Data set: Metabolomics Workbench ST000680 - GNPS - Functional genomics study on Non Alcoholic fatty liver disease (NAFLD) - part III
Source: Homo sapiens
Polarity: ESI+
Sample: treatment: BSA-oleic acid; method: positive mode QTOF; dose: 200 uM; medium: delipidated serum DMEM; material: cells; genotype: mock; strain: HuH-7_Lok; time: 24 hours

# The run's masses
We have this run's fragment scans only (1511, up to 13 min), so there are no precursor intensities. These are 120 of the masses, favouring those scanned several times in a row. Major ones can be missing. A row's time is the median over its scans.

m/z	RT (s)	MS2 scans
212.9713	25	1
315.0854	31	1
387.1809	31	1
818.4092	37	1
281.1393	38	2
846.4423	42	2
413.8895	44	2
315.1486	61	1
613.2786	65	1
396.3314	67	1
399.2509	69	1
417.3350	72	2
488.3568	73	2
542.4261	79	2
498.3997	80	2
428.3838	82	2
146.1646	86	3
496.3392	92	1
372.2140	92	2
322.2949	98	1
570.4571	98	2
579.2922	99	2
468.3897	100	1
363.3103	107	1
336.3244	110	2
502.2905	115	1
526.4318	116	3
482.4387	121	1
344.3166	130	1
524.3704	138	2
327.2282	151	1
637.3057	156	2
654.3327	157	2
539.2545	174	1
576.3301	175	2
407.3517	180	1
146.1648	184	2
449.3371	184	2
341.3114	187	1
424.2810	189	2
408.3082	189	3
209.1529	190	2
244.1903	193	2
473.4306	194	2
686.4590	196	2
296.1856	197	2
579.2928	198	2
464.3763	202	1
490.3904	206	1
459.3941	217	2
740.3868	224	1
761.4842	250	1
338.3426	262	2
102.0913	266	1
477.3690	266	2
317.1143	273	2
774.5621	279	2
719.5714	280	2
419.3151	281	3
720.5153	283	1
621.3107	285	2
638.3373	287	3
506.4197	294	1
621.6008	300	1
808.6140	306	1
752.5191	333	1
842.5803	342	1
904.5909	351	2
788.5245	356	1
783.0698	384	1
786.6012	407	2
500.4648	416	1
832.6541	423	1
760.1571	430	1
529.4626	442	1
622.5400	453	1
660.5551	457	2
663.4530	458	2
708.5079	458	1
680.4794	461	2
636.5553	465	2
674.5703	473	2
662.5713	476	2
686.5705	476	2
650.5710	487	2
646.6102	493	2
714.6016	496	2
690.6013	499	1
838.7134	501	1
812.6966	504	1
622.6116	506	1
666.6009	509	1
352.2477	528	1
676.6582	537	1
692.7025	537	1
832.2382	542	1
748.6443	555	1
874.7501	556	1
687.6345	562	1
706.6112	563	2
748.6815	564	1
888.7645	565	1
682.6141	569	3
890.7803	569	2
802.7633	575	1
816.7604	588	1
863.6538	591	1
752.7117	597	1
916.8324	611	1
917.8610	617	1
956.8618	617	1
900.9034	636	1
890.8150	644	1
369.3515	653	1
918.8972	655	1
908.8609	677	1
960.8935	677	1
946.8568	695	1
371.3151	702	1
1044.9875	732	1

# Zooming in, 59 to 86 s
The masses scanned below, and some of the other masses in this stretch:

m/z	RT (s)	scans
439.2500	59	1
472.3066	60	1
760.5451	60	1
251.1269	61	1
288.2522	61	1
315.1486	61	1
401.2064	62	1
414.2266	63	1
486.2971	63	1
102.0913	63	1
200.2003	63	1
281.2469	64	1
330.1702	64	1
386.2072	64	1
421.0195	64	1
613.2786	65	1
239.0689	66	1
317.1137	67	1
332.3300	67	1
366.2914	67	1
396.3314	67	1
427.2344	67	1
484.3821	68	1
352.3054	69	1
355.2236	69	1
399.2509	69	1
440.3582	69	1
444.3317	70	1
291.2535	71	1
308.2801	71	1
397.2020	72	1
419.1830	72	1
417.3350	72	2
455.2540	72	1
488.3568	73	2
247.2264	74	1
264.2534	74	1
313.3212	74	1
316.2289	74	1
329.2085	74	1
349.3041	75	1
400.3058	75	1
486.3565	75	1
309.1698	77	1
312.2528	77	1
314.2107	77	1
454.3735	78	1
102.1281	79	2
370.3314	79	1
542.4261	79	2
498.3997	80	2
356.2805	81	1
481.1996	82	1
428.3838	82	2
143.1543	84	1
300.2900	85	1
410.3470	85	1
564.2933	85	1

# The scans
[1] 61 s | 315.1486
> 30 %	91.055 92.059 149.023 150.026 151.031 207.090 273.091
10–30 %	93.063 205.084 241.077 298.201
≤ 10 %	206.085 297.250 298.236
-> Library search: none. Formula: undetermined. Small ions: 91.055 C7H7+.

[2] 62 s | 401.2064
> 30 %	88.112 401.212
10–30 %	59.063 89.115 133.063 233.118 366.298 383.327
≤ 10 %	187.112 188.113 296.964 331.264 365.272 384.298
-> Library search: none. Ranked ion formulas (unconfirmed): C22H29N2O5+ 0.37. Small ions: 88.112 C5H14N+.

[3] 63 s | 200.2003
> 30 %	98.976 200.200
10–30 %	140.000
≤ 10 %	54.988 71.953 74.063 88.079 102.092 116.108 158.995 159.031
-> Tentative composition C12H26NO+. The call may need more than this one scan.

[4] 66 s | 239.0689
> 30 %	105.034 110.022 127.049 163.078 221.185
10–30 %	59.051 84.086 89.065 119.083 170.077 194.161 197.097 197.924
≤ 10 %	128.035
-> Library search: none. Formula: undetermined.

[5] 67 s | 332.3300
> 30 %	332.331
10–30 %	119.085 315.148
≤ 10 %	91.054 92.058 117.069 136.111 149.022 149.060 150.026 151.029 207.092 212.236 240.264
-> Tentatively dodecyl-[(4-ethylphenyl)methyl]-dimethylazanium, CCCCCCCCCCCC[N+](C)(C)Cc1ccc(CC)cc1 or a related isomer (C23H42N, [M]+).

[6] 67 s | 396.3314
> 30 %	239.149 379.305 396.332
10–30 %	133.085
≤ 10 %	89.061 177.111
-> Tentatively 2-[2-[2-[2-(2-decoxyethoxy)ethoxy]ethoxy]ethoxy]ethanol, CCCCCCCCCCOCCOCCOCCOCCOCCO or a related isomer (C20H42O6, [M+NH4]+). Class: Organooxygen compounds.
Possible structures for C20H42O6 [M+NH4]+ (probability): 35% 2-[2-[2-[2-(2-decoxyethoxy)ethoxy]ethoxy]ethoxy]ethanol, CCCCCCCCCCOCCOCCOCCOCCOCCO; 11% CC(C)CCCCCCCOCCOCCOCCOCCOCCO; 5% CCCCCCC(C)CCOCCOCCOCCOCCOCCO; 5% CCCCC(C)CCCCOCCOCCOCCOCCOCCO; 5% CCCCCCCC(C)COCCOCCOCCOCCOCCO; 39% none of these
Peak assignments: 396.332 C20H46NO6+ (precursor); 379.305 C20H43O6+; 239.149 C10H23O6+; 177.111 C8H17O4+; 133.085 C6H13O3+

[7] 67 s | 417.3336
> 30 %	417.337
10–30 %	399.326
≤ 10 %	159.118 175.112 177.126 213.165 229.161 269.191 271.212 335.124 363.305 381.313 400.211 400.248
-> Likely formula C27H44O3 ([M+H]+, ion C27H45O3+). Class: Steroids and steroid derivatives.
Possible structures for C27H44O3 [M+H]+ (probability): 44% 7alpha,26-dihydroxycholest-4-en-3-one, CC(CO)CCCC(C)C1CCC2C3C(O)CC4=CC(=O)CCC4(C)C3CCC12C; 5% 7alpha,24-dihydroxycholest-4-en-3-one, CC(C)C(O)CCC(C)C1CCC2C3C(O)CC4=CC(=O)CCC4(C)C3CCC12C; 5% Secalciferol, C=C1CCC(O)CC1=CC=C1CCCC2(C)C1CCC2C(C)CCC(O)C(C)(C)O; 4% epoxy-7alpha-hydroxycholesterol, CC(CCC1OC1(C)C)C1CCC2C3C(O)C=C4CC(O)CCC4(C)C3CCC12C; 3% CC(CO)CCCC(C)C1CCC2C3CCC4=CC(=O)CCC4(C)C3CC(O)C12C (in silico); 39% none of these
Peak assignments: 417.337 C27H45O3+ (precursor); 399.326 C27H43O2+; 381.313 C27H41O+; 363.305 C27H39+; 177.126 C12H17O+; 175.112 C12H15O+

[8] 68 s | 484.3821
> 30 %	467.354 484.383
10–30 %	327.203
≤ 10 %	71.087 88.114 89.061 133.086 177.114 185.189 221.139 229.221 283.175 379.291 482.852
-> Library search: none. Formula: undetermined. Precursor loses NH3 to 467.354. Small ions: 133.086 C6H13O3+.

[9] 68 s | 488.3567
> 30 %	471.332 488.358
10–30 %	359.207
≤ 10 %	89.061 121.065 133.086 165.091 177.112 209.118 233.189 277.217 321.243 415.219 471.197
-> [M+NH4]+ of C26H46O7, probably CC(C)(C)CC(C)(C)c1ccc(OCCOCCOCCOCCOCCOCCO)cc1. Class: Benzene and substituted derivatives.
Possible structures for C26H46O7 [M+NH4]+ (probability): 78% CC(C)(C)CC(C)(C)c1ccc(OCCOCCOCCOCCOCCOCCO)cc1; 22% none of these
Peak assignments: 488.358 C26H50NO7+ (precursor); 471.332 C26H47O7+; 359.207 C18H31O7+ from *c1ccc(OCCOCCOCCOCCOCCOCCO)cc1; 233.189 C16H25O+ from *CCOc1ccc(C(C)(C)CC(C)(C)C)cc1; 209.118 C12H17O3+; 165.091 C10H13O2+; 121.065 C8H9O+

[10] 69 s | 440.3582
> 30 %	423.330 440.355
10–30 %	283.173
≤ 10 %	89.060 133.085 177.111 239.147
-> Tentatively CCCCCCCCCCOCCOCCOCCOCCOCCOCCO or a related isomer (C22H46O7, [M+NH4]+). Class: Organooxygen compounds.
Peak assignments: 440.355 C22H50NO7+ (precursor); 423.330 C22H47O7+; 283.173 C12H27O7+; 177.111 C8H17O4+; 133.085 C6H13O3+; 89.060 C4H9O2+

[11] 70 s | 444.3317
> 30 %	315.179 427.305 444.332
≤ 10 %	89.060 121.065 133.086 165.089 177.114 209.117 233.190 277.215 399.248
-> [M+NH4]+ of C24H42O6, probably CC(C)(C)CC(C)(C)c1ccc(OCCOCCOCCOCCOCCO)cc1. Class: Benzene and substituted derivatives.
Possible structures for C24H42O6 [M+NH4]+ (probability): 74% CC(C)(C)CC(C)(C)c1ccc(OCCOCCOCCOCCOCCO)cc1; 5% CCCCCC(C)(C)c1ccc(OCCOCCOCCOCCOCCO)cc1; 21% none of these
Peak assignments: 444.332 C24H46NO6+ (precursor); 427.305 C24H43O6+; 315.179 C16H27O6+ from *c1ccc(OCCOCCOCCOCCOCCO)cc1; 233.190 C16H25O+ from *CCOc1ccc(C(C)(C)CC(C)(C)C)cc1; 209.117 C12H17O3+; 121.065 C8H9O+

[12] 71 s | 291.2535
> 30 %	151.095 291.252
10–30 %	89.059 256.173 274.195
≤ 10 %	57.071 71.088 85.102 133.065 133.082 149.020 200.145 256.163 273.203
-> Likely formula C16H34O4 ([M+H]+, ion C16H35O4+).

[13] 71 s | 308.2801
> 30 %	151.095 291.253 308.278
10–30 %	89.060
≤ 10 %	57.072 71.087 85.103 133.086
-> Elutes with scan 12, and together they fit one molecule, C16H34O4, as [M+H]+ there and [M+NH4]+ here. That would make the ion C16H38NO4+.
Possible structures for C16H34O4 [M+NH4]+ (probability): 20% 2-[2-(2-decoxyethoxy)ethoxy]ethanol, CCCCCCCCCCOCCOCCOCCO; 4% 2-[2-[2-(3-methylnonoxy)ethoxy]ethoxy]ethanol, CCCCCCC(C)CCOCCOCCOCCO; 4% 2-[2-[2-(8-methylnonoxy)ethoxy]ethoxy]ethanol, CC(C)CCCCCCCOCCOCCOCCO; 3% 2-[2-[2-(2-methylnonoxy)ethoxy]ethoxy]ethanol, CCCCCCCC(C)COCCOCCOCCO; 69% none of these
Peak assignments: 308.278 C16H38NO4+ (precursor); 291.253 C16H35O4+; 151.095 C6H15O4+

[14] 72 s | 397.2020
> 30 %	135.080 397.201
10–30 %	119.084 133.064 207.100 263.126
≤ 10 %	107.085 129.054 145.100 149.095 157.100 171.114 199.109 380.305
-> Tentative composition C24H29O5+.
Possible structures for C24H30O6 [M+H-H2O]+ (probability): 10% Dimethyldibenzylidene sorbitol, Cc1ccc(C2OC3COC(c4ccc(C)c(C)c4)OC3C(C(O)CO)O2)cc1C; 3% Cc1cc(C)cc(C2OC3COC(c4cc(C)cc(C)c4)OC3C(C(O)CO)O2)c1; 87% none of these
Peak assignments: 397.201 C24H29O5+ (precursor); 263.126 C15H19O4+; 149.095 C10H13O+; 145.100 C11H13+; 135.080 C9H11O+; 133.064 C9H9O+; 129.054 C6H9O3+; 107.085 C8H11+

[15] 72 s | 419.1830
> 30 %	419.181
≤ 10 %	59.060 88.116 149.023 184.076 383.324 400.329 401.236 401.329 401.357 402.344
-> Tentative composition C24H28NaO5+. Another ion of the same compound would help confirm this.

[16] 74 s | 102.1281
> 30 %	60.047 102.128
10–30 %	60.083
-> Tentative composition C6H16N+.

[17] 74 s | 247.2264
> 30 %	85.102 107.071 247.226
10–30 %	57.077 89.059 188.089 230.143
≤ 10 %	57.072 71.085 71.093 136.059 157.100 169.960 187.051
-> Likely formula C14H30O3 ([M+H]+, ion C14H31O3+). This scan alone may not settle the call.
Possible structures for C14H30O3 [M+H]+ (probability): 10% 2-(2-decoxyethoxy)ethanol, CCCCCCCCCCOCCOCCO; 8% 2-[2-(2-methylnonoxy)ethoxy]ethanol, CCCCCCCC(C)COCCOCCO; 6% 2-[2-(3-methylnonoxy)ethoxy]ethanol, CCCCCCC(C)CCOCCOCCO; 3% 2-(2-decan-3-yloxyethoxy)ethanol, CCCCCCCC(CC)OCCOCCO; 73% none of these
Peak assignments: 247.226 C14H31O3+ (precursor); 107.071 C4H11O3+

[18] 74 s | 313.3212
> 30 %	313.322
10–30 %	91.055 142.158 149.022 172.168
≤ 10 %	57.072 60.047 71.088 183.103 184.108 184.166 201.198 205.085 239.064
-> Likely formula C19H40N2O ([M+H]+, ion C19H41N2O+). Class: Carboxylic acids and derivatives.
Peak assignments: 313.322 C19H41N2O+ (precursor); 172.168 C10H22NO+; 142.158 C9H20N+; 91.055 C7H7+

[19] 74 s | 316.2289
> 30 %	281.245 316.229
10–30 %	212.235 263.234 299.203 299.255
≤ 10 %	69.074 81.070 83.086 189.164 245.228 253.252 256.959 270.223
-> Tentative composition C17H34NO2S+.

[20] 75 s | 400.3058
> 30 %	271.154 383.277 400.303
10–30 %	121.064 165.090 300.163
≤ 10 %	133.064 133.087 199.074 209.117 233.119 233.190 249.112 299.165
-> [M+NH4]+ of C22H38O5; best candidate, uncertain: Triton X-45(n=4), CC(C)(C)CC(C)(C)c1ccc(OCCOCCOCCOCCO)cc1. Class: Benzene and substituted derivatives.
Possible structures for C22H38O5 [M+NH4]+ (probability): 68% Triton X-45(n=4), CC(C)(C)CC(C)(C)c1ccc(OCCOCCOCCOCCO)cc1; 3% CCCCCC(C)(C)c1ccc(OCCOCCOCCOCCO)cc1; 29% none of these
Peak assignments: 400.303 C22H42NO5+ (precursor); 383.277 C22H39O5+; 271.154 C14H23O5+; 209.117 C12H17O3+; 165.090 C10H13O2+; 133.064 C9H9O+; 121.064 C8H9O+

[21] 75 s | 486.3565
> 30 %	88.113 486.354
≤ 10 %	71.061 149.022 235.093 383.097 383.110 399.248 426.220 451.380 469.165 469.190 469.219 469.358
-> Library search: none. Formula: undetermined. Small ions: 88.113 C5H14N+, 71.061 C3H7N2+.

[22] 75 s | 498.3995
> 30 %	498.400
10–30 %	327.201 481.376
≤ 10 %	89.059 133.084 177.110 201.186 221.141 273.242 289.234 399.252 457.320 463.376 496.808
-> Composition C25H56NO8+; not identified further. This scan alone may not settle the call.

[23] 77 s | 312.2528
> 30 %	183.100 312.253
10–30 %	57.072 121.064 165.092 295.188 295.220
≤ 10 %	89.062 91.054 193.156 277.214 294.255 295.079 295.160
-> Composition C18H34NO3+; not identified further. This scan alone may not settle the call. Some main peaks are unassigned, so the spectrum may be mixed.

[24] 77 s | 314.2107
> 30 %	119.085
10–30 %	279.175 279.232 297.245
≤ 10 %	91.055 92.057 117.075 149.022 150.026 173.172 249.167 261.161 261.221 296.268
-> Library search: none. Ranked ion formulas (unconfirmed): C20H28NO2+ 0.45. Precursor loses H2O + NH3 to 279.175. Small ions: 119.085 C9H11+, 91.055 C7H7+.

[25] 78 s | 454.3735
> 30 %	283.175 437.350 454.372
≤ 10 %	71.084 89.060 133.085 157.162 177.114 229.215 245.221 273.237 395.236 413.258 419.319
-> Composition C23H52NO7+; not identified further. This scan alone may not settle the call.

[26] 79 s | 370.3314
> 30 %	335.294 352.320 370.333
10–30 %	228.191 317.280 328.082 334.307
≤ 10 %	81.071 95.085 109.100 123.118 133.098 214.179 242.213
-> Likely formula C22H43NO3 ([M+H]+, ion C22H44NO3+).
Peak assignments: 370.333 C22H44NO3+ (precursor); 352.320 C22H42NO2+; 335.294 C22H39O2+; 214.179 C12H24NO2+; 123.118 C9H15+; 109.100 C8H13+; 95.085 C7H11+; 81.071 C6H9+

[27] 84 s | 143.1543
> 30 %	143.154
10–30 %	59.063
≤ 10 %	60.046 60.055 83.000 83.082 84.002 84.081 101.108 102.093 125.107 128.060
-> Likely formula C8H18N2 ([M+H]+, ion C8H19N2+).

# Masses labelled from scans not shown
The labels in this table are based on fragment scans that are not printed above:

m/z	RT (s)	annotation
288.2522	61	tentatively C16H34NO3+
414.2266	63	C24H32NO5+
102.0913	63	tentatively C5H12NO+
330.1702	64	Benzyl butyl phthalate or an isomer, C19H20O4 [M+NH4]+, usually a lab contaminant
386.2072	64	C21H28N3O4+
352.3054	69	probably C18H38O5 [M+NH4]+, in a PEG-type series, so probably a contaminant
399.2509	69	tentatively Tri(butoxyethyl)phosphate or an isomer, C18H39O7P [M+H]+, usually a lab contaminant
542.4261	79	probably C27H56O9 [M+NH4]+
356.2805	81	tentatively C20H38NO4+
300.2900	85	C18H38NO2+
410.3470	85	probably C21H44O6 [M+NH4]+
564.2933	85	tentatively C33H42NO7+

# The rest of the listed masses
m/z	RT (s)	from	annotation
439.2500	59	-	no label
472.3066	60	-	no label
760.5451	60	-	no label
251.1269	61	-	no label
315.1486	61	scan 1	no label
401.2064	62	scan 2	no label
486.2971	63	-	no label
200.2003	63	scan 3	tentatively C12H26NO+
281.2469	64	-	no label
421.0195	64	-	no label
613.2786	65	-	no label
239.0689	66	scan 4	no label
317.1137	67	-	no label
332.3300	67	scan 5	tentatively dodecyl-[(4-ethylphenyl)methyl]-dimethylazanium or an isomer, C23H42N [M]+, usually a lab contaminant
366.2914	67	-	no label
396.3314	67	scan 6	tentatively 2-[2-[2-[2-(2-decoxyethoxy)ethoxy]ethoxy]ethoxy]ethanol or an isomer, C20H42O6 [M+NH4]+, usually a lab contaminant
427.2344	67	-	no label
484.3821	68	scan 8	no label
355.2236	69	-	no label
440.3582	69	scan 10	tentatively CCCCCCCCCCOCCOCCOCCOCCOCCOCCO or an isomer, C22H46O7 [M+NH4]+, usually a lab contaminant
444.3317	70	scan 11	likely CC(C)(C)CC(C)(C)c1ccc(OCCOCCOCCOCCOCCO)cc1, C24H42O6 [M+NH4]+, usually a lab contaminant
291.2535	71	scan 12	probably C16H34O4 [M+H]+
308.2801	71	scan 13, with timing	probably [M+NH4]+ of the molecule that gives 291.2535 (C16H34O4)
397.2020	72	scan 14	tentatively C24H29O5+
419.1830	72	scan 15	tentatively C24H28NaO5+
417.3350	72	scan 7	probably C27H44O3 [M+H]+
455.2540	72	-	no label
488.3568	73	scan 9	likely CC(C)(C)CC(C)(C)c1ccc(OCCOCCOCCOCCOCCOCCO)cc1, C26H46O7 [M+NH4]+, usually a lab contaminant
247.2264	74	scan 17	probably C14H30O3 [M+H]+
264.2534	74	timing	probably [M+NH4]+ of the molecule that gives 247.2264 (C14H30O3)
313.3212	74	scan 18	probably C19H40N2O [M+H]+
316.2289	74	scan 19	tentatively C17H34NO2S+
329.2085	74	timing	probably [M+K]+ of the molecule that gives 291.2535 (C16H34O4)
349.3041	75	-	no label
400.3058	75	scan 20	tentatively Triton X-45(n=4), C22H38O5 [M+NH4]+, usually a lab contaminant
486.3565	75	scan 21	no label
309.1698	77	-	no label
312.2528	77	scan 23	probably C18H34NO3+ (the spectrum may be mixed)
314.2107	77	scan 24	no label
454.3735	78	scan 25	probably C23H52NO7+
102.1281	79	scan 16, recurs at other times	tentatively C6H16N+ (perhaps background, or a peak's tail)
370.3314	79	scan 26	probably C22H43NO3 [M+H]+
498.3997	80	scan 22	probably C25H56NO8+
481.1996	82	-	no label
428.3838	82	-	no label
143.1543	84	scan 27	probably C8H18N2 [M+H]+

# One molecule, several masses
- At 71 s, 3 masses probably come from one molecule, C16H34O4: 291.2535 [M+H]+, 308.2801 [M+NH4]+ and 329.2085 [M+K]+.
- At 74 s, 2 masses probably come from one molecule, C14H30O3: 247.2264 [M+H]+ and 264.2534 [M+NH4]+.